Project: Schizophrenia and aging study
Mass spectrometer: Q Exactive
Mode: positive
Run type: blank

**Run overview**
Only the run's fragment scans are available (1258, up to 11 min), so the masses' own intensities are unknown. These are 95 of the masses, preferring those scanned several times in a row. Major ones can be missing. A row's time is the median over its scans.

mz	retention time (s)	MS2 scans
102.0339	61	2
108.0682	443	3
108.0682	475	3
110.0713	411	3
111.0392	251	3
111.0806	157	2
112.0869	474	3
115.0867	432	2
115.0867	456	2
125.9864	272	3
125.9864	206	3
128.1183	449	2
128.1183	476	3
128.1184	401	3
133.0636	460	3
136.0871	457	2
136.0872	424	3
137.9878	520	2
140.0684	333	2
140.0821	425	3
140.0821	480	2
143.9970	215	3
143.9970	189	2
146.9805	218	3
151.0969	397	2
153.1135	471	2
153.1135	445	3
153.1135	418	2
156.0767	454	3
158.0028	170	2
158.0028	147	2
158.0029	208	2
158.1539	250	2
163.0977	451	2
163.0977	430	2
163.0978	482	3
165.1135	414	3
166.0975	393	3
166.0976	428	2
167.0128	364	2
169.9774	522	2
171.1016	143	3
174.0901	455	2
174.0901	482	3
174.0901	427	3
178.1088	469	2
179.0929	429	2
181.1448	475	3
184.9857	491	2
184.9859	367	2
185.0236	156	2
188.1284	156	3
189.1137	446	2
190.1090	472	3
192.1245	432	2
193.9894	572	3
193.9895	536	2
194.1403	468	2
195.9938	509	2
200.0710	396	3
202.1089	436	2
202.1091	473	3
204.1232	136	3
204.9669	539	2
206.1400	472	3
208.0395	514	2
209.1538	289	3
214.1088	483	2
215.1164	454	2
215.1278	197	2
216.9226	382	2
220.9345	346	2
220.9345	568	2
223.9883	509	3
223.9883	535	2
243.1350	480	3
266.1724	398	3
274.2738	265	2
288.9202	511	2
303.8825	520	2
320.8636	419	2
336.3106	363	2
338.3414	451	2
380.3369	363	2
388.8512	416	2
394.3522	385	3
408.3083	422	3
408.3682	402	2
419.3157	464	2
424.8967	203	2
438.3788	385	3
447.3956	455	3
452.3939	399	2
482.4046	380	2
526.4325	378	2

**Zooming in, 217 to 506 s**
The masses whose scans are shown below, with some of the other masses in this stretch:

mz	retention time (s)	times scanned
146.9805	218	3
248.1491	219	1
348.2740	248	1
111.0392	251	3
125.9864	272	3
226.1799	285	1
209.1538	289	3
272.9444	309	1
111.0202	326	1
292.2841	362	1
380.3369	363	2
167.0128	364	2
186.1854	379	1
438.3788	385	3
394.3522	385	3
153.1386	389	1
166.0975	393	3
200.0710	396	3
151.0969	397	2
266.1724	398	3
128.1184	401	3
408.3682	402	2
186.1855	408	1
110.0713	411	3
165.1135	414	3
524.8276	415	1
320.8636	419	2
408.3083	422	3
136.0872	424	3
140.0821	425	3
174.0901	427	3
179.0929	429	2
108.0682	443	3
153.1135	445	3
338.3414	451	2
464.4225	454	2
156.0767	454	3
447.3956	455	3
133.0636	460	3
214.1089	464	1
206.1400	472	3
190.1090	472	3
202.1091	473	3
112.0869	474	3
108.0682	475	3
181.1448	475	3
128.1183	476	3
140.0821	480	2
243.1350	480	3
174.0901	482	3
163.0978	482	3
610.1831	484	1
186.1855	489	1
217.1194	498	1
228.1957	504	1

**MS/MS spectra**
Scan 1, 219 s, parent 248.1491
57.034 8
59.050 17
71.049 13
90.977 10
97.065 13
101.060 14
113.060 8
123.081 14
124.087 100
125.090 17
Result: Tentative composition C12H26NS2+. This spectrum alone may not be enough to confirm it. Much of the strong signal is not assigned to this ion.

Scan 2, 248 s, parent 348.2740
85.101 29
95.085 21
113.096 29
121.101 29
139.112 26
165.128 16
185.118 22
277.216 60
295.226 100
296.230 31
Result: Tentative composition C18H38NO5+. Estimated probability 0.61.
Peaks: m/z 85.101 C6H13+; m/z 95.085 C7H11+; m/z 113.096 C7H13O+; m/z 121.101 C9H13+; m/z 139.112 C9H15O+; m/z 165.128 C11H17O+; m/z 185.118 C10H17O3+; m/z 277.216 C18H29O2+; m/z 295.226 C18H31O3+ (loss of 2 H2O + NH3)

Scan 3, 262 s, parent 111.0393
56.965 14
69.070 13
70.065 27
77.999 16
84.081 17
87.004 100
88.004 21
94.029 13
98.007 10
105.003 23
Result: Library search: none. No formula scored well.

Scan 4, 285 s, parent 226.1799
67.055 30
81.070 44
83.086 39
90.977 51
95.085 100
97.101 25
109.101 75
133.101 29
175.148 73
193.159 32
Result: Tentative composition C13H24NO2+. Estimated probability 0.85.
Peaks: m/z 67.055 C5H7+; m/z 81.070 C6H9+; m/z 83.086 C6H11+; m/z 95.085 C7H11+; m/z 97.101 C7H13+; m/z 109.101 C8H13+; m/z 133.101 C10H13+

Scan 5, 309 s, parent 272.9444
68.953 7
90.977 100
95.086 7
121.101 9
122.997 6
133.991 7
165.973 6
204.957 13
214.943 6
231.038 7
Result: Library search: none. No formula scored well.

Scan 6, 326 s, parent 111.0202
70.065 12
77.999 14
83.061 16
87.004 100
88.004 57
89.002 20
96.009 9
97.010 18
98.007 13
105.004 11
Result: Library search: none. No formula scored well.

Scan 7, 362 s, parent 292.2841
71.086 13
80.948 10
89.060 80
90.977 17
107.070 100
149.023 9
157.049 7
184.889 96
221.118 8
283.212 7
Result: Tentative composition C16H38NO3+. This ion alone may not settle the call. Estimated probability 0.56.
Peaks: m/z 71.086 C5H11+; m/z 107.070 C4H11O3+

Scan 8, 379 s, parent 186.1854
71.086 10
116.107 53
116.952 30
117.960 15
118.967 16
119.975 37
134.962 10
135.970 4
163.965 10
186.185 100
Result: C11H24NO+; most likely C11H23NO as [M+H]+. No structure assigned.

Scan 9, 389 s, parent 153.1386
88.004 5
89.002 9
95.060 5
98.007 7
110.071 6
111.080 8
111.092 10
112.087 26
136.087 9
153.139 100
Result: The ion is C9H17N2+. This ion alone may not settle the call.

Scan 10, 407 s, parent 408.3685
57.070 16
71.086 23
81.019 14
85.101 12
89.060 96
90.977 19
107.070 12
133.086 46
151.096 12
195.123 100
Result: [M+NH4]+ of C22H46O5; a weak lead is 2-[2-[2-(2-tetradecoxyethoxy)ethoxy]ethoxy]ethanol, CCCCCCCCCCCCCCOCCOCCOCCOCCO or something close to it. A better scan would help confirm this. Estimated probability 0.59.
Peaks: m/z 57.070 C4H9+; m/z 71.086 C5H11+; m/z 85.101 C6H13+; m/z 107.070 C4H11O3+; m/z 151.096 C6H15O4+; m/z 195.123 C8H19O5+

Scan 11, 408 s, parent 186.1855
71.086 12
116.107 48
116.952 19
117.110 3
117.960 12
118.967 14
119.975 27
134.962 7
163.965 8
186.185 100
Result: Tentative composition C11H24NO+.

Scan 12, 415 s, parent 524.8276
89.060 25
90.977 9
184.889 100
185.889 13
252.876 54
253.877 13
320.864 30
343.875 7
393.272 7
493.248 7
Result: Likely inorganic or metal-containing ion. Estimated probability 0.80.

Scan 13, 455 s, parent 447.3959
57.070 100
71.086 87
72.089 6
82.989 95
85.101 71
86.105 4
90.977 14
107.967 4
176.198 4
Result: C26H56O3P+; most likely C26H55O3P as [M+H]+. No structure assigned. Estimated probability 0.88.
Peaks: m/z 57.070 C4H9+; m/z 71.086 C5H11+; m/z 82.989 H4O3P+; m/z 85.101 C6H13+

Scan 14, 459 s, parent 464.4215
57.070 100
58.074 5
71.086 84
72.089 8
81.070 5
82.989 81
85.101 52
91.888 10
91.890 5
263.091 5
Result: Appears at about the same time as scan 13, and the two masses fit one molecule, C26H55O3P, as [M+H]+ there and [M+NH4]+ here. Going by this scan only: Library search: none. No formula scored well. By mass alone: 85.101 C6H13+, 81.070 C6H9+, 71.086 C5H11+, 57.070 C4H9+.

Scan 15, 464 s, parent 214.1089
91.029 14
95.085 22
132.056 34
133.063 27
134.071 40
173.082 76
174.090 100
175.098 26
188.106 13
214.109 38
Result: The ion is C11H12N5+. A better scan would help confirm this. Estimated probability 0.94.
Peaks: m/z 91.029 C5H3N2+; m/z 132.056 C7H6N3+ (loss of C4H6N2); m/z 133.063 C7H7N3+•; m/z 134.071 C7H8N3+ (loss of C4H4N2); m/z 173.082 C9H9N4+ (loss of C2H3N); m/z 174.090 C9H10N4+•; m/z 175.098 C9H11N4+ (loss of C2HN); m/z 188.106 C10H12N4+•; m/z 214.109 C11H12N5+ precursor

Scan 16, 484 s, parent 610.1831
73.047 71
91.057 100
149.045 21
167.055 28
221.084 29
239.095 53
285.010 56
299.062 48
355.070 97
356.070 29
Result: Likely siloxane background ion. Estimated probability 0.95.

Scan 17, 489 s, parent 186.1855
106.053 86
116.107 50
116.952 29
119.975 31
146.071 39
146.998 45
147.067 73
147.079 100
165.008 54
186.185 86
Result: Tentative composition C11H24NO+. This spectrum alone may not be enough to confirm it. Much of the strong signal is not assigned to this ion.

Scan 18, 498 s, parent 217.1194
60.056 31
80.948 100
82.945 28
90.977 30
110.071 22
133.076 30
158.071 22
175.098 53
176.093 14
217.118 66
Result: Tentative composition C10H13N6+. This spectrum alone may not be enough to confirm it. Estimated probability 0.80.
Peaks: m/z 110.071 C5H8N3+; m/z 133.076 C8H9N2+ (loss of C2H4N4); m/z 158.071 C9H8N3+ (loss of CH5N3); m/z 175.098 C9H11N4+ (loss of CH2N2); m/z 176.093 C8H10N5+ (loss of C2H3N); m/z 217.118 C10H13N6+ precursor

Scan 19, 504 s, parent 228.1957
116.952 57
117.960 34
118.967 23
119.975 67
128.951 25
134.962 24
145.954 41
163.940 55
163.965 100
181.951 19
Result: Tentative composition C13H26NO2+. This spectrum alone may not be enough to confirm it. Much of the strong signal is not assigned to this ion.

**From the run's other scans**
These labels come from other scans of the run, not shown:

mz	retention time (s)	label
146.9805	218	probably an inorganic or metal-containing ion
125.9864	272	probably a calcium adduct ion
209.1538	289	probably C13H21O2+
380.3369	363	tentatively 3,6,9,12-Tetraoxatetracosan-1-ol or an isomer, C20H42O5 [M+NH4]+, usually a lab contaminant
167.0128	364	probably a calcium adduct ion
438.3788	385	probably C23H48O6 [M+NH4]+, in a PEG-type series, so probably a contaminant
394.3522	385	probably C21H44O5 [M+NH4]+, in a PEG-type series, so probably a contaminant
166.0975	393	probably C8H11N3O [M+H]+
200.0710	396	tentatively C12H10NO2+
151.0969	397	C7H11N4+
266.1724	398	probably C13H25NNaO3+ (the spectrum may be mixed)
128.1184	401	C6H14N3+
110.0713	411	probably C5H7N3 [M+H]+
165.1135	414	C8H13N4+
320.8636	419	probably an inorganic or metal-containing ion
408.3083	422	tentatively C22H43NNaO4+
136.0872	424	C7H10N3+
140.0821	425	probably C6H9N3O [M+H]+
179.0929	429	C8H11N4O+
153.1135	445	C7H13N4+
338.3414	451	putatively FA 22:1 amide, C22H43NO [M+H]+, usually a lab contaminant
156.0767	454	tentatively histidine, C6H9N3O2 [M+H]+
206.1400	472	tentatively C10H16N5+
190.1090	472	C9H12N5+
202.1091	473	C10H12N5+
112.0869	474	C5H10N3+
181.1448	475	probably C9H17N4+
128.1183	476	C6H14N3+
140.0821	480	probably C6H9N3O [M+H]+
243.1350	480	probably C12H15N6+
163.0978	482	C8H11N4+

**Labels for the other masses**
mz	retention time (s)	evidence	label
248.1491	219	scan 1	tentatively C12H26NS2+ (the spectrum may be mixed)
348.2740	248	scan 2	tentatively C18H38NO5+
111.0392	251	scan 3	no label
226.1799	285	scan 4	tentatively C13H24NO2+
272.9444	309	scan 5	no label
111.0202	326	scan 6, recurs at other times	no label (perhaps background, or a peak's tail)
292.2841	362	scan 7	tentatively C16H38NO3+, in a PEG-type series, so probably a contaminant
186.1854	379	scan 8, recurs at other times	probably C11H23NO [M+H]+ (perhaps background, or a peak's tail)
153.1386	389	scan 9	probably C9H17N2+
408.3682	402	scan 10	tentatively 2-[2-[2-(2-tetradecoxyethoxy)ethoxy]ethoxy]ethanol or an isomer, C22H46O5 [M+NH4]+, usually a lab contaminant
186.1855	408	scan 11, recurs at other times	tentatively C11H24NO+ (perhaps background, or a peak's tail)
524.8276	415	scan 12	probably an inorganic or metal-containing ion
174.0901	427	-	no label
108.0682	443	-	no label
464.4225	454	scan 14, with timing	probably [M+NH4]+ of the molecule that gives 447.3956 (C26H55O3P)
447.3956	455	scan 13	probably C26H55O3P [M+H]+
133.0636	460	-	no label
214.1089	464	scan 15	probably C11H12N5+
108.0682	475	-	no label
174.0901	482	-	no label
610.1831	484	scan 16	probably a siloxane background ion
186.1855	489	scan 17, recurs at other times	tentatively C11H24NO+ (the spectrum may be mixed) (perhaps background, or a peak's tail)
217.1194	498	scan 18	tentatively C10H13N6+
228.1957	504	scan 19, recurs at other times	tentatively C13H26NO2+ (the spectrum may be mixed) (perhaps background, or a peak's tail)

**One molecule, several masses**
- At 455 s, 2 masses probably come from one molecule, C26H55O3P: 447.3956 [M+H]+ and 464.4225 [M+NH4]+.